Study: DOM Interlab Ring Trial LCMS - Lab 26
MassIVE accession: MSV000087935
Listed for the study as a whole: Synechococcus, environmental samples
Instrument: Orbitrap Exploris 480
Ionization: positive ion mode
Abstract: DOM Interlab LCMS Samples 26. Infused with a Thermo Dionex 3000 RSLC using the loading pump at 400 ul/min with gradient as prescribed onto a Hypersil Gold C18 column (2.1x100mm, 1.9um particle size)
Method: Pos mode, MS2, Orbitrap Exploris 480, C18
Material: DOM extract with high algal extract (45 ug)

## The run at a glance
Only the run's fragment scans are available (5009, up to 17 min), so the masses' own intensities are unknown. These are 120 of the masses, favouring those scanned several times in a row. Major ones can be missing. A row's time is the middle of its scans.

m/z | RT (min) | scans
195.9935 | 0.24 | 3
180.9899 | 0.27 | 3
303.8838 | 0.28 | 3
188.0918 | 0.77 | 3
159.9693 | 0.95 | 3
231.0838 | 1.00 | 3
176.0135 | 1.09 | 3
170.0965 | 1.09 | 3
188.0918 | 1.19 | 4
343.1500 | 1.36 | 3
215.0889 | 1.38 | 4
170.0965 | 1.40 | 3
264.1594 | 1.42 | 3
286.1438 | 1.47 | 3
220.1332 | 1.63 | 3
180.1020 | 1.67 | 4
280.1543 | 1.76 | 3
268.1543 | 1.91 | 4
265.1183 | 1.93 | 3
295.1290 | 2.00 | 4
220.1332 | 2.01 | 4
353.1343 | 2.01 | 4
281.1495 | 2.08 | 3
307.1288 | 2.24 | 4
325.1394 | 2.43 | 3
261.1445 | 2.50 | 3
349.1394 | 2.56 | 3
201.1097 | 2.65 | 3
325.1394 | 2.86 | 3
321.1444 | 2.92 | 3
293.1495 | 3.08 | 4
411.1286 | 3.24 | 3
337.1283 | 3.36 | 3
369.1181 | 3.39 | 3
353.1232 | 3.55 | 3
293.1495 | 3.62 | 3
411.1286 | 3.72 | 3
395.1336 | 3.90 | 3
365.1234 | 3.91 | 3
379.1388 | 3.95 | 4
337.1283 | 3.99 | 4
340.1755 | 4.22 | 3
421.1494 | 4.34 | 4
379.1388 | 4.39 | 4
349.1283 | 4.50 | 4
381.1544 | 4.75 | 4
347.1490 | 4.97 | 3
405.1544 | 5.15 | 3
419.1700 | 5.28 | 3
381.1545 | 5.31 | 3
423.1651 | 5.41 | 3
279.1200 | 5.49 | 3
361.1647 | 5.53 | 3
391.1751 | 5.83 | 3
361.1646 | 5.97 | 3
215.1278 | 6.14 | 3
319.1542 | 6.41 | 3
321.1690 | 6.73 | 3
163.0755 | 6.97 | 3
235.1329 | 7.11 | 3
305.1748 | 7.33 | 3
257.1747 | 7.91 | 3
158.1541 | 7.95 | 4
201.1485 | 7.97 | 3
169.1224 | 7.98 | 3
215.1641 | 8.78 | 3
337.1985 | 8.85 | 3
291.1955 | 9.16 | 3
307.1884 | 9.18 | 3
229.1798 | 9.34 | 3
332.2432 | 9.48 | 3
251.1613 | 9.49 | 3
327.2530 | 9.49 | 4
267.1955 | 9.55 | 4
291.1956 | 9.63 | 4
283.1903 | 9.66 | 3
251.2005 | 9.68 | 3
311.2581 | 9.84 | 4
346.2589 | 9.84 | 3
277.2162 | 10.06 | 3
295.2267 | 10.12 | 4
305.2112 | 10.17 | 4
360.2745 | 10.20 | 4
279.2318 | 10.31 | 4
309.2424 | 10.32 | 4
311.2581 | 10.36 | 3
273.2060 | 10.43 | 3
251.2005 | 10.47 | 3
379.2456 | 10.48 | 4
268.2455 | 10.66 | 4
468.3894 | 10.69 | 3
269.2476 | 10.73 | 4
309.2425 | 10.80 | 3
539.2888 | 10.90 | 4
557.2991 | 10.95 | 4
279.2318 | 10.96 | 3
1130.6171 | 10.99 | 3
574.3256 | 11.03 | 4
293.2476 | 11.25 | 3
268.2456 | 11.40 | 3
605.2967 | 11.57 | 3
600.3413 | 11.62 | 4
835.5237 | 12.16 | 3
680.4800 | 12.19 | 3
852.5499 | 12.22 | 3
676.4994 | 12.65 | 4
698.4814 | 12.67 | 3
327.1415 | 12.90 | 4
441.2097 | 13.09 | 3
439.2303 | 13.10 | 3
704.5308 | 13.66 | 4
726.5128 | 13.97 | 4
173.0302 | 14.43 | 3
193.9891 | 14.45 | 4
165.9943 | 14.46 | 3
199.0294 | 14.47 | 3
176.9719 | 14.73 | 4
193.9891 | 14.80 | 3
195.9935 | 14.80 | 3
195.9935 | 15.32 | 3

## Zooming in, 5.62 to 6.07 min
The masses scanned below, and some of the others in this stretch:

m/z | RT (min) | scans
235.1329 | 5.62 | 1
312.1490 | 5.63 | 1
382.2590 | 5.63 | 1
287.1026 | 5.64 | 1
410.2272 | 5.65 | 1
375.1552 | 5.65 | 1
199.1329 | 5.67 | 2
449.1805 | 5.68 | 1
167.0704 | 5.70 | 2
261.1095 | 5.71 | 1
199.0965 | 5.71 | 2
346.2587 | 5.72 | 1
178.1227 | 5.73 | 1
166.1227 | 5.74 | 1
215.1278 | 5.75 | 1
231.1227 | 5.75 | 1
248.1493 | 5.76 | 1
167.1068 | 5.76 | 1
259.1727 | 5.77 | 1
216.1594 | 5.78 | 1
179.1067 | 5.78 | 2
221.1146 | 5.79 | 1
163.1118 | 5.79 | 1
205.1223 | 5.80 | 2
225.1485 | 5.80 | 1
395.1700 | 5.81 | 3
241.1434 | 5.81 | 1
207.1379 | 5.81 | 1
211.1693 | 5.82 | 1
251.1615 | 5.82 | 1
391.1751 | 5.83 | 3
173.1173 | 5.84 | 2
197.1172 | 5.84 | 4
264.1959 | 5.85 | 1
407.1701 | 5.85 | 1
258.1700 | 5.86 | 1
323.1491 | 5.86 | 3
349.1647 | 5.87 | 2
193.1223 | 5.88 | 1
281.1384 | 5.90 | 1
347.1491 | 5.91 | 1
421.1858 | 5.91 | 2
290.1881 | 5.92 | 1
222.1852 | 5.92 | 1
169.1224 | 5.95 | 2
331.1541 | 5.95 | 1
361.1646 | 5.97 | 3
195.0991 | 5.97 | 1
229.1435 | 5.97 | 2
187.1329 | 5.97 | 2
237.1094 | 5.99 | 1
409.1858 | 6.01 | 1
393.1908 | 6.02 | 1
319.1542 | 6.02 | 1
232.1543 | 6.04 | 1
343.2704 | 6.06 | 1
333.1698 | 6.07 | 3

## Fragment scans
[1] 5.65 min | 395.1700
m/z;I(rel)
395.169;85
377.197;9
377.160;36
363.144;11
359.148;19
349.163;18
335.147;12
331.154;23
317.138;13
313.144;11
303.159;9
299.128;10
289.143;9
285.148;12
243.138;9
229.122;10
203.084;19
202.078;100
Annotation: C20H27O8+; most likely C20H26O8 as [M+H]+. No structure assigned.
Peaks:
  229.122 C15H17O2+
  243.138 C16H19O2+
  285.148 C18H21O3+
  289.143 C17H21O4+
  299.128 C18H19O4+
  303.159 C18H23O4+ (loss of C2H4O4)
  313.144 C19H21O4+
  317.138 C18H21O5+ (loss of C2H6O3)
  331.154 C19H23O5+ (loss of CH2O2 + H2O)
  359.148 C20H23O6+ (loss of 2 H2O)
  363.144 C19H23O7+ (loss of CH4O)
  377.160 C20H25O7+ (loss of H2O)
  395.169 C20H27O8+ precursor

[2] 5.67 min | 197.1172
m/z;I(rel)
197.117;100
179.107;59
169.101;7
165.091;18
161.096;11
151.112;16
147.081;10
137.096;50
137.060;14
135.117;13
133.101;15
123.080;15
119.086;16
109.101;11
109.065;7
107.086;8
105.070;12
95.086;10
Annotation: Composition C11H17O3+; not identified further.
Peaks:
  95.086 C7H11+
  105.070 C8H9+ (loss of C3H8O3)
  107.086 C8H11+ (loss of C3H6O3)
  109.065 C7H9O+ (loss of C4H8O2)
  109.101 C8H13+ (loss of C3H4O3)
  119.086 C9H11+ (loss of C2H6O3)
  133.101 C10H13+ (loss of CH2O2 + H2O)
  135.117 C10H15+ (loss of CH2O3)
  137.060 C8H9O2+ (loss of C3H8O)
  137.096 C9H13O+ (loss of C2H4O2)
  147.081 C10H11O+
  151.112 C10H15O+ (loss of CH2O2)
  161.096 C11H13O+ (loss of 2 H2O)
  165.091 C10H13O2+ (loss of CH4O)
  179.107 C11H15O2+ (loss of H2O)
  197.117 C11H17O3+ precursor

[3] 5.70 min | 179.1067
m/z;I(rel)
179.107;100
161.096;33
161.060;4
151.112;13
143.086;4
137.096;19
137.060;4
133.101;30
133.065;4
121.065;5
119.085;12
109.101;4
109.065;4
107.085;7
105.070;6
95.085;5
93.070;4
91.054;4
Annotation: Composition C11H15O2+; not identified further. Possibly formed in the source.
Peaks:
  91.054 C7H7+ (loss of C4H8O2)
  93.070 C7H9+ (loss of C4H6O2)
  95.085 C7H11+ (loss of C4H4O2)
  105.070 C8H9+ (loss of C3H6O2)
  107.085 C8H11+ (loss of C3H4O2)
  109.065 C7H9O+ (loss of C4H6O)
  109.101 C8H13+ (loss of C3H2O2)
  119.085 C9H11+ (loss of C2H4O2)
  121.065 C8H9O+ (loss of C3H6O)
  133.065 C9H9O+ (loss of C2H6O)
  133.101 C10H13+ (loss of CH2O2)
  137.060 C8H9O2+ (loss of C3H6)
  137.096 C9H13O+ (loss of C2H2O)
  143.086 C11H11+ (loss of 2 H2O)
  151.112 C10H15O+ (loss of CO)
  161.096 C11H13O+ (loss of H2O)
  179.107 C11H15O2+ precursor

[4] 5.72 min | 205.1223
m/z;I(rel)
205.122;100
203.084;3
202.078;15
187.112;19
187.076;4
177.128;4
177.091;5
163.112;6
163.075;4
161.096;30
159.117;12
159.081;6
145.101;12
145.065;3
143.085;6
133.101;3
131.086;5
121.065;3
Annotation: Composition C13H17O2+; not identified further.
Peaks:
  121.065 C8H9O+ (loss of C5H8O)
  131.086 C10H11+ (loss of C3H6O2)
  133.101 C10H13+ (loss of C3H4O2)
  143.085 C11H11+ (loss of C2H6O2)
  145.065 C10H9O+ (loss of C3H8O)
  145.101 C11H13+ (loss of C2H4O2)
  159.081 C11H11O+ (loss of C2H6O)
  159.117 C12H15+ (loss of CH2O2)
  161.096 C11H13O+ (loss of C2H4O)
  163.075 C10H11O2+ (loss of C3H6)
  163.112 C11H15O+ (loss of C2H2O)
  177.091 C11H13O2+ (loss of C2H4)
  177.128 C12H17O+ (loss of CO)
  187.112 C13H15O+ (loss of H2O)
  205.122 C13H17O2+ precursor

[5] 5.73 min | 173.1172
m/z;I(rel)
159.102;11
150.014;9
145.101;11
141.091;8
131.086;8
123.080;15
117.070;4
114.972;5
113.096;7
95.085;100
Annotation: C9H17O3+; most likely C9H16O3 as [M+H]+. No structure assigned.
Peaks:
  95.085 C7H11+ (loss of C2H6O3)
  113.096 C7H13O+ (loss of C2H4O2)
  141.091 C8H13O2+ (loss of CH4O)
  159.102 C8H15O3+ (loss of CH2)

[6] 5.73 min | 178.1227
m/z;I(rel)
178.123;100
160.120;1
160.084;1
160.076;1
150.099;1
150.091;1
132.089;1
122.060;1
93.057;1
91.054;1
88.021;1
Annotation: Ion formula probably C11H16NO+.

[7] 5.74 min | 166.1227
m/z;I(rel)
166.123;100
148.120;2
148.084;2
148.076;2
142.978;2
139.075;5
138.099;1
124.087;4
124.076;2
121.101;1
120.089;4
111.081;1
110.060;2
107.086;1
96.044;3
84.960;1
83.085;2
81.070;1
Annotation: Ion formula probably C10H16NO+. This spectrum alone may not be enough to confirm it.

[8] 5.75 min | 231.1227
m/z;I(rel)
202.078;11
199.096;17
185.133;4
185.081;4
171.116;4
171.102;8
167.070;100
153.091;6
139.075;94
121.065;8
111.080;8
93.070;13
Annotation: C11H19O5+; most likely C11H18O5 as [M+H]+. No structure assigned.
Peaks:
  93.070 C7H9+
  111.080 C7H11O+
  121.065 C8H9O+
  139.075 C8H11O2+ (loss of C3H8O3)
  153.091 C9H13O2+ (loss of C2H6O3)
  167.070 C9H11O3+
  171.102 C9H15O3+ (loss of C2H4O2)
  185.081 C9H13O4+ (loss of C2H6O)
  199.096 C10H15O4+ (loss of CH4O)

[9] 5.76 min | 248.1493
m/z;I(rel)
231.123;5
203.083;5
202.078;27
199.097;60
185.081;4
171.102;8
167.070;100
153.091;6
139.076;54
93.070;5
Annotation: Appears at about the same time as scan 8, and the two masses fit one molecule, C11H18O5, as [M+H]+ there and [M+NH4]+ here. That would make the ion C11H22NO5+.
Peaks:
  93.070 C7H9+
  139.076 C8H11O2+
  153.091 C9H13O2+
  167.070 C9H11O3+
  171.102 C9H15O3+ (loss of C2H7NO2)
  185.081 C9H13O4+
  199.097 C10H15O4+
  231.123 C11H19O5+ (loss of NH3)

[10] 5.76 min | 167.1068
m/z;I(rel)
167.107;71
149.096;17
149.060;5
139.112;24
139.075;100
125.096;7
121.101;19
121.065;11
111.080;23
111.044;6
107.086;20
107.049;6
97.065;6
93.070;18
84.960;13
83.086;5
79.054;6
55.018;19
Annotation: Composition C10H15O2+; not identified further.
Peaks:
  55.018 C3H3O+
  79.054 C6H7+ (loss of C4H8O2)
  83.086 C6H11+ (loss of C4H4O2)
  93.070 C7H9+ (loss of C3H6O2)
  97.065 C6H9O+ (loss of C4H6O)
  107.049 C7H7O+ (loss of C3H8O)
  107.086 C8H11+ (loss of C2H4O2)
  111.044 C6H7O2+ (loss of C4H8)
  111.080 C7H11O+ (loss of C3H4O)
  121.065 C8H9O+ (loss of C2H6O)
  125.096 C8H13O+ (loss of C2H2O)
  139.075 C8H11O2+ (loss of C2H4)
  139.112 C9H15O+ (loss of CO)
  149.096 C10H13O+ (loss of H2O)
  167.107 C10H15O2+ precursor

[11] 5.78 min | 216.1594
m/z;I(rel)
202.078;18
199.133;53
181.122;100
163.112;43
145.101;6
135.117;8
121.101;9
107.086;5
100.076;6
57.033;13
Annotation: C11H22NO3+; most likely C11H18O3 as [M+NH4]+. No structure assigned.
Peaks:
  57.033 C3H5O+
  107.086 C8H11+
  135.117 C10H15+
  145.101 C11H13+
  163.112 C11H15O+ (loss of 2 H2O + NH3)
  181.122 C11H17O2+ (loss of H2O + NH3)
  199.133 C11H19O3+ (loss of NH3)
Structure candidates for C11H18O3 [M+NH4]+, most likely first:
  CCC(=O)CCCCC1CCC(=O)O1 (in silico), p=0.13
  5-(6-oxoheptyl)oxolan-2-one, CC(=O)CCCCCC1CCC(=O)O1, p=0.06
  other, p=0.81

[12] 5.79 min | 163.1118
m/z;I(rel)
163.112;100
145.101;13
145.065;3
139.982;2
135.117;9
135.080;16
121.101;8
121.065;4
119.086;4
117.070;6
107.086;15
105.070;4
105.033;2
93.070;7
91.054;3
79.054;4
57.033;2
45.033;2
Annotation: Composition C11H15O+; not identified further.
Peaks:
  45.033 C2H5O+
  57.033 C3H5O+
  79.054 C6H7+ (loss of C5H8O)
  91.054 C7H7+ (loss of C4H8O)
  93.070 C7H9+ (loss of C4H6O)
  105.033 C7H5O+ (loss of C4H10)
  105.070 C8H9+ (loss of C3H6O)
  107.086 C8H11+ (loss of C3H4O)
  117.070 C9H9+ (loss of C2H6O)
  119.086 C9H11+ (loss of C2H4O)
  121.065 C8H9O+ (loss of C3H6)
  135.080 C9H11O+ (loss of C2H4)
  135.117 C10H15+ (loss of CO)
  145.101 C11H13+ (loss of H2O)
  163.112 C11H15O+ precursor

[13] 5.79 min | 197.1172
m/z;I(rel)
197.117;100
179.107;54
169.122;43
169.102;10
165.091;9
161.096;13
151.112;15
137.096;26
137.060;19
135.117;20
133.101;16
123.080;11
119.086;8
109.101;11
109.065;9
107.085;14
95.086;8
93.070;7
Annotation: Composition C11H17O3+; not identified further.
Peaks:
  93.070 C7H9+
  95.086 C7H11+
  107.085 C8H11+ (loss of C3H6O3)
  109.065 C7H9O+ (loss of C4H8O2)
  109.101 C8H13+ (loss of C3H4O3)
  119.086 C9H11+ (loss of C2H6O3)
  133.101 C10H13+ (loss of CH2O2 + H2O)
  135.117 C10H15+ (loss of CH2O3)
  137.060 C8H9O2+ (loss of C3H8O)
  137.096 C9H13O+ (loss of C2H4O2)
  151.112 C10H15O+ (loss of CH2O2)
  161.096 C11H13O+ (loss of 2 H2O)
  165.091 C10H13O2+ (loss of CH4O)
  169.122 C10H17O2+ (loss of CO)
  179.107 C11H15O2+ (loss of H2O)
  197.117 C11H17O3+ precursor

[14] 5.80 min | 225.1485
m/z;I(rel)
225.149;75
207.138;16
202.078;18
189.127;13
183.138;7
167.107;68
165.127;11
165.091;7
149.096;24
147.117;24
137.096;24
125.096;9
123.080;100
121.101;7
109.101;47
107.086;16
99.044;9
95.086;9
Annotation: Composition C13H21O3+; not identified further.
Peaks:
  95.086 C7H11+
  99.044 C5H7O2+
  107.086 C8H11+
  109.101 C8H13+
  125.096 C8H13O+
  137.096 C9H13O+ (loss of C4H8O2)
  147.117 C11H15+ (loss of C2H6O3)
  149.096 C10H13O+ (loss of C3H8O2)
  165.091 C10H13O2+ (loss of C3H8O)
  165.127 C11H17O+ (loss of C2H4O2)
  167.107 C10H15O2+ (loss of C3H6O)
  183.138 C11H19O2+ (loss of C2H2O)
  189.127 C13H17O+ (loss of 2 H2O)
  207.138 C13H19O2+ (loss of H2O)
  225.149 C13H21O3+ precursor

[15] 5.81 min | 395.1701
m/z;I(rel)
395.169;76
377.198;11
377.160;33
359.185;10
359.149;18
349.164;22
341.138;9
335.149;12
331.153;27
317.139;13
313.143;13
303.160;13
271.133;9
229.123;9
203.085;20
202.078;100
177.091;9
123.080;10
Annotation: C20H27O8+; most likely C20H26O8 as [M+H]+. No structure assigned.
Peaks:
  177.091 C11H13O2+
  229.123 C15H17O2+
  271.133 C17H19O3+
  303.160 C18H23O4+ (loss of C2H4O4)
  313.143 C19H21O4+
  317.139 C18H21O5+ (loss of C2H6O3)
  331.153 C19H23O5+ (loss of CH2O2 + H2O)
  335.149 C18H23O6+ (loss of C2H4O2)
  341.138 C20H21O5+ (loss of 3 H2O)
  349.164 C19H25O6+ (loss of CH2O2)
  359.149 C20H23O6+ (loss of 2 H2O)
  377.160 C20H25O7+ (loss of H2O)
  395.169 C20H27O8+ precursor

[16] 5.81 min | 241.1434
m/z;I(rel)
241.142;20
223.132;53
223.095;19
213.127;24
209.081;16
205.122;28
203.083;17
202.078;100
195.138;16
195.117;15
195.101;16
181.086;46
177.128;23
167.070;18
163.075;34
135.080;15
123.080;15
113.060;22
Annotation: C13H21O4+; most likely C13H20O4 as [M+H]+. No structure assigned.
Peaks:
  113.060 C6H9O2+
  135.080 C9H11O+
  163.075 C10H11O2+
  167.070 C9H11O3+ (loss of C4H10O)
  177.128 C12H17O+ (loss of CH2O2 + H2O)
  181.086 C10H13O3+ (loss of C3H8O)
  195.101 C11H15O3+ (loss of C2H6O)
  195.138 C12H19O2+ (loss of CH2O2)
  205.122 C13H17O2+ (loss of 2 H2O)
  223.132 C13H19O3+ (loss of H2O)
  241.142 C13H21O4+ precursor

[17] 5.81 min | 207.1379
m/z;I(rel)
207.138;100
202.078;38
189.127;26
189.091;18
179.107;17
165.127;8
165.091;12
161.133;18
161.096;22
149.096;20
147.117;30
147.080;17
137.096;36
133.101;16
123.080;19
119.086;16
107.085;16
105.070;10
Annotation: Composition C13H19O2+; not identified further.
Peaks:
  105.070 C8H9+
  107.085 C8H11+
  119.086 C9H11+ (loss of C4H8O2)
  133.101 C10H13+ (loss of C3H6O2)
  137.096 C9H13O+ (loss of C4H6O)
  147.080 C10H11O+ (loss of C3H8O)
  147.117 C11H15+ (loss of C2H4O2)
  149.096 C10H13O+ (loss of C3H6O)
  161.096 C11H13O+ (loss of C2H6O)
  161.133 C12H17+ (loss of CH2O2)
  165.091 C10H13O2+ (loss of C3H6)
  165.127 C11H17O+ (loss of C2H2O)
  179.107 C11H15O2+ (loss of C2H4)
  189.127 C13H17O+ (loss of H2O)
  207.138 C13H19O2+ precursor

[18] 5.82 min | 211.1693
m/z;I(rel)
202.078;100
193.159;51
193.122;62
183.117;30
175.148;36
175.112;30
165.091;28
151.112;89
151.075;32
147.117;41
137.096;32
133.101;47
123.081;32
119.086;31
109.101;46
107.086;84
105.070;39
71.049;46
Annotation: Composition C13H23O2+; not identified further.
Peaks:
  71.049 C4H7O+
  105.070 C8H9+
  107.086 C8H11+
  109.101 C8H13+
  133.101 C10H13+
  137.096 C9H13O+ (loss of C4H10O)
  147.117 C11H15+
  151.112 C10H15O+ (loss of C3H8O)
  175.148 C13H19+ (loss of 2 H2O)
  193.159 C13H21O+ (loss of H2O)

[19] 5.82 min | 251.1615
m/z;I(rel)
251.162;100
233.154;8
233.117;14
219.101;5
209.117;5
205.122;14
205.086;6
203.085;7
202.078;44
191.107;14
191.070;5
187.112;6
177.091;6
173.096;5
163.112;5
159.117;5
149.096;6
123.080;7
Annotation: No confident formula. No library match.

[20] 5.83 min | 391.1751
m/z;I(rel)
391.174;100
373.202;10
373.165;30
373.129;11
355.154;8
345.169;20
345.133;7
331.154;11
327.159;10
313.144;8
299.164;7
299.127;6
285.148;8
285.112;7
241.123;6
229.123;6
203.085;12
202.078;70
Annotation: C21H27O7+; most likely C21H26O7 as [M+H]+. No structure assigned.
Peaks:
  229.123 C15H17O2+
  241.123 C16H17O2+
  285.112 C17H17O4+
  285.148 C18H21O3+
  299.127 C18H19O4+ (loss of C3H8O3)
  299.164 C19H23O3+ (loss of C2H4O4)
  313.144 C19H21O4+ (loss of C2H6O3)
  327.159 C20H23O4+ (loss of CH2O2 + H2O)
  331.154 C19H23O5+ (loss of C2H4O2)
  345.133 C19H21O6+ (loss of C2H6O)
  345.169 C20H25O5+ (loss of CH2O2)
  355.154 C21H23O5+ (loss of 2 H2O)
  373.165 C21H25O6+ (loss of H2O)
  391.174 C21H27O7+ precursor

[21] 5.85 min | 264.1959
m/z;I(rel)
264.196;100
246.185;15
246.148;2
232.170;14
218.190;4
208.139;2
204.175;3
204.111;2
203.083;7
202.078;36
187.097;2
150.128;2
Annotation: C16H26NO2+; most likely C16H25NO2 as [M+H]+. No structure assigned.

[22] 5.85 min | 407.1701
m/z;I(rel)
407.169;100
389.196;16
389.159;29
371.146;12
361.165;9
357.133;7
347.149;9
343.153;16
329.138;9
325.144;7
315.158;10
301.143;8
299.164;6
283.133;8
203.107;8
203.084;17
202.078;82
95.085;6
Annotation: C21H27O8+; most likely C21H26O8 as [M+H]+. No structure assigned.
Peaks:
  95.085 C7H11+
  203.107 C13H15O2+
  283.133 C18H19O3+
  299.164 C19H23O3+
  301.143 C18H21O4+
  315.158 C19H23O4+ (loss of C2H4O4)
  325.144 C20H21O4+
  329.138 C19H21O5+ (loss of C2H6O3)
  347.149 C19H23O6+ (loss of C2H4O2)
  357.133 C20H21O6+
  361.165 C20H25O6+ (loss of CH2O2)
  389.159 C21H25O7+ (loss of H2O)
  407.169 C21H27O8+ precursor

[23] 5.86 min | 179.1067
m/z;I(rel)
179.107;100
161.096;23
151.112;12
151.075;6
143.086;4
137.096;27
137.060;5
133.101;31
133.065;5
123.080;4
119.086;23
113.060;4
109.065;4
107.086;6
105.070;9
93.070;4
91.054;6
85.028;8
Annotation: Composition C11H15O2+; not identified further.
Peaks:
  85.028 C4H5O2+ (loss of C7H10)
  91.054 C7H7+ (loss of C4H8O2)
  93.070 C7H9+ (loss of C4H6O2)
  105.070 C8H9+ (loss of C3H6O2)
  107.086 C8H11+ (loss of C3H4O2)
  109.065 C7H9O+ (loss of C4H6O)
  113.060 C6H9O2+ (loss of C5H6)
  119.086 C9H11+ (loss of C2H4O2)
  133.065 C9H9O+ (loss of C2H6O)
  133.101 C10H13+ (loss of CH2O2)
  137.060 C8H9O2+ (loss of C3H6)
  137.096 C9H13O+ (loss of C2H2O)
  143.086 C11H11+ (loss of 2 H2O)
  151.075 C9H11O2+ (loss of C2H4)
  151.112 C10H15O+ (loss of CO)
  161.096 C11H13O+ (loss of H2O)
  179.107 C11H15O2+ precursor

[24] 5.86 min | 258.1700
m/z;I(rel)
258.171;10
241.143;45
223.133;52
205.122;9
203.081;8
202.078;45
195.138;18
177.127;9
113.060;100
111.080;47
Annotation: Composition C13H24NO4+; not identified further.
Peaks:
  111.080 C7H11O+
  113.060 C6H9O2+
  177.127 C12H17O+
  195.138 C12H19O2+ (loss of CH5NO2)
  205.122 C13H17O2+ (loss of 2 H2O + NH3)
  223.133 C13H19O3+ (loss of H2O + NH3)
  241.143 C13H21O4+ (loss of NH3)
  258.171 C13H24NO4+ precursor

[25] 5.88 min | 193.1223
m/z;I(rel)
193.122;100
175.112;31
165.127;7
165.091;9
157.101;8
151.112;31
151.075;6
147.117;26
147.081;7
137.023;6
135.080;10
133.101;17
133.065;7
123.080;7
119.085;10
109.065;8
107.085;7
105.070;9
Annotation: Composition C12H17O2+; not identified further.
Peaks:
  105.070 C8H9+ (loss of C4H8O2)
  107.085 C8H11+ (loss of C4H6O2)
  109.065 C7H9O+ (loss of C5H8O)
  119.085 C9H11+ (loss of C3H6O2)
  133.065 C9H9O+ (loss of C3H8O)
  133.101 C10H13+ (loss of C2H4O2)
  135.080 C9H11O+ (loss of C3H6O)
  147.081 C10H11O+ (loss of C2H6O)
  147.117 C11H15+ (loss of CH2O2)
  151.075 C9H11O2+ (loss of C3H6)
  151.112 C10H15O+ (loss of C2H2O)
  157.101 C12H13+ (loss of 2 H2O)
  165.091 C10H13O2+ (loss of C2H4)
  165.127 C11H17O+ (loss of CO)
  175.112 C12H15O+ (loss of H2O)
  193.122 C12H17O2+ precursor

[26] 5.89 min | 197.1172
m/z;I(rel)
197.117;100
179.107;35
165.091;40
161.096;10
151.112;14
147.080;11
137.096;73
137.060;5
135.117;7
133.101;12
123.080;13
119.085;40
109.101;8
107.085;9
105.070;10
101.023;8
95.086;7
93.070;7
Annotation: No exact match. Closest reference: Methyl jasmonate, CCC=CCC1C(=O)CCC1CC(=O)OC ([M+H]+ 225.1485), shifted by -28.0313 (-C2H4). Ion C11H17O3+, neutral C11H16O3. The scaffold is a hypothesis.
Peaks:
  93.070 C7H9+
  95.086 C7H11+
  105.070 C8H9+ (loss of C3H8O3)
  107.085 C8H11+ (loss of C3H6O3)
  109.101 C8H13+ (loss of C3H4O3)
  119.085 C9H11+ (loss of C2H6O3)
  133.101 C10H13+ (loss of CH2O2 + H2O)
  137.060 C8H9O2+ (loss of C3H8O)
  137.096 C9H13O+ (loss of C2H4O2)
  147.080 C10H11O+
  151.112 C10H15O+ (loss of CH2O2)
  161.096 C11H13O+ (loss of 2 H2O)
  165.091 C10H13O2+ (loss of CH4O)
  179.107 C11H15O2+ (loss of H2O)
  197.117 C11H17O3+ precursor

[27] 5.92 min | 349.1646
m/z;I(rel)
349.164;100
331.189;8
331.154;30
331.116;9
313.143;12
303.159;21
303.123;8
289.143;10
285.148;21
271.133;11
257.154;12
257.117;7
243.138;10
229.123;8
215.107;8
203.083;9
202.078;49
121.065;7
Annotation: Composition C19H25O6+; not identified further.
Peaks:
  121.065 C8H9O+
  215.107 C14H15O2+
  229.123 C15H17O2+
  243.138 C16H19O2+
  257.117 C16H17O3+ (loss of C3H8O3)
  257.154 C17H21O2+ (loss of C2H4O4)
  271.133 C17H19O3+ (loss of C2H6O3)
  285.148 C18H21O3+ (loss of CH2O2 + H2O)
  289.143 C17H21O4+ (loss of C2H4O2)
  303.123 C17H19O5+ (loss of C2H6O)
  303.159 C18H23O4+ (loss of CH2O2)
  313.143 C19H21O4+ (loss of 2 H2O)
  331.154 C19H23O5+ (loss of H2O)
  349.164 C19H25O6+ precursor

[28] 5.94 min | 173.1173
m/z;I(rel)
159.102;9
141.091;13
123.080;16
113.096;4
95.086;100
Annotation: C9H17O3+; most likely C9H16O3 as [M+H]+. No structure assigned.
Peaks:
  95.086 C7H11+ (loss of C2H6O3)
  113.096 C7H13O+ (loss of C2H4O2)
  141.091 C8H13O2+ (loss of CH4O)
  159.102 C8H15O3+ (loss of CH2)

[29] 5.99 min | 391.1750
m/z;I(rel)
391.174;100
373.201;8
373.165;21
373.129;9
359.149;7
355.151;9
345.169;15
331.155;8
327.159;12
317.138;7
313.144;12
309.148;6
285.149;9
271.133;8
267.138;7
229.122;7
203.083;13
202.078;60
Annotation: Composition C21H27O7+; not identified further.
Peaks:
  229.122 C15H17O2+
  267.138 C18H19O2+
  271.133 C17H19O3+
  285.149 C18H21O3+
  309.148 C20H21O3+
  313.144 C19H21O4+ (loss of C2H6O3)
  317.138 C18H21O5+ (loss of C3H6O2)
  327.159 C20H23O4+ (loss of CH2O2 + H2O)
  331.155 C19H23O5+ (loss of C2H4O2)
  345.169 C20H25O5+ (loss of CH2O2)
  359.149 C20H23O6+ (loss of CH4O)
  373.165 C21H25O6+ (loss of H2O)
  391.174 C21H27O7+ precursor

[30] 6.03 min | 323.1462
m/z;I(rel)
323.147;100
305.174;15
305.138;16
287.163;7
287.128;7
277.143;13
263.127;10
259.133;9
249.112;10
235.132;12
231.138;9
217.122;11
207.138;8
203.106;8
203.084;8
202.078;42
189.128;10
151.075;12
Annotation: Ion formula probably C15H24NaO6+. This spectrum alone may not be enough to confirm it.

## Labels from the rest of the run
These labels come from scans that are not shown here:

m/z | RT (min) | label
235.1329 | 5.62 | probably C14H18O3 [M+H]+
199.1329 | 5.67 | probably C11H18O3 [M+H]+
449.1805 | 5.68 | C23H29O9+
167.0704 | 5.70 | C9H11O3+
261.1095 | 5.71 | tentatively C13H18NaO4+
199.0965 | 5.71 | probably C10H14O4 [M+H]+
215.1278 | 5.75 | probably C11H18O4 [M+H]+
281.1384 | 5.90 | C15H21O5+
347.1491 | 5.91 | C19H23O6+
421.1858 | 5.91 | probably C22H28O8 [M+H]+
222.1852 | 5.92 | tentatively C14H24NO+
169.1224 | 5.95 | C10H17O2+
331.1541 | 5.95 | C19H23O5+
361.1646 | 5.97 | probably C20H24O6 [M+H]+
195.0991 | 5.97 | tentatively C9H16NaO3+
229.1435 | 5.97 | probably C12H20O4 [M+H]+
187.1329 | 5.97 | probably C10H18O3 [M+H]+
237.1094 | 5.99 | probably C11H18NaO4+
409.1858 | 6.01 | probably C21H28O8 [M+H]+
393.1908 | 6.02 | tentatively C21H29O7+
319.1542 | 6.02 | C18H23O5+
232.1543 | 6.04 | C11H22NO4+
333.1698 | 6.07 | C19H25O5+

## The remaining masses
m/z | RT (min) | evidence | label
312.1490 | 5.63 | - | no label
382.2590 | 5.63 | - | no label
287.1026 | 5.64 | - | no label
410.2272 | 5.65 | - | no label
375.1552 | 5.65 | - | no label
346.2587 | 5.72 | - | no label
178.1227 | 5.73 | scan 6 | tentatively C11H16NO+
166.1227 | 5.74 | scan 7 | tentatively C10H16NO+
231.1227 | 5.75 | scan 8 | probably C11H18O5 [M+H]+
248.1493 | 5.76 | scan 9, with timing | probably [M+NH4]+ of the molecule that gives 231.1227 (C11H18O5)
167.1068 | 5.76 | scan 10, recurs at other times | C10H15O2+ (perhaps background, or a peak's tail)
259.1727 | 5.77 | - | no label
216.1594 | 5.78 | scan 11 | probably C11H18O3 [M+NH4]+
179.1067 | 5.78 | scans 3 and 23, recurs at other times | C11H15O2+ (perhaps background, or a peak's tail)
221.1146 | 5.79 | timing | probably [M+Na]+ of the molecule that gives 216.1594 (C11H18O3)
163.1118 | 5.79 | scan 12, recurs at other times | C11H15O+ (perhaps background, or a peak's tail)
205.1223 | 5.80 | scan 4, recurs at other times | C13H17O2+ (perhaps background, or a peak's tail)
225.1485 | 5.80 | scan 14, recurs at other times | C13H21O3+ (perhaps background, or a peak's tail)
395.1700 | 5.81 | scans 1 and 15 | probably C20H26O8 [M+H]+
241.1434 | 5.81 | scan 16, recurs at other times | probably C13H20O4 [M+H]+ (perhaps background, or a peak's tail)
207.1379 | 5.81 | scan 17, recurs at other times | C13H19O2+ (perhaps background, or a peak's tail)
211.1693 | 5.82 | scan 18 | C13H23O2+
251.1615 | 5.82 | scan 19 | no label
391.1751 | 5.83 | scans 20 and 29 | probably C21H26O7 [M+H]+
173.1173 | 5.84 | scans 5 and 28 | probably C9H16O3 [M+H]+
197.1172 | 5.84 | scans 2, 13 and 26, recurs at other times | probably C11H16O3 [M+H]+ (perhaps background, or a peak's tail)
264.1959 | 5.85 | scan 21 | probably C16H25NO2 [M+H]+
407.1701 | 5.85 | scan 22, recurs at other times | probably C21H26O8 [M+H]+ (perhaps background, or a peak's tail)
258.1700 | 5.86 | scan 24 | C13H24NO4+
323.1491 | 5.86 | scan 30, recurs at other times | tentatively C15H24NaO6+ (perhaps background, or a peak's tail)
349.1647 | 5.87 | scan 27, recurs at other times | C19H25O6+ (perhaps background, or a peak's tail)
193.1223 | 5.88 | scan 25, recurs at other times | C12H17O2+ (perhaps background, or a peak's tail)
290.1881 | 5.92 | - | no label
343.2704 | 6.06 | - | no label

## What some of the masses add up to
- At 5.75 min, 2 masses probably come from one molecule, C11H18O5: 231.1227 [M+H]+ and 248.1493 [M+NH4]+.
- At 5.78 min, 2 masses probably come from one molecule, C11H18O3: 216.1594 [M+NH4]+ and 221.1146 [M+Na]+.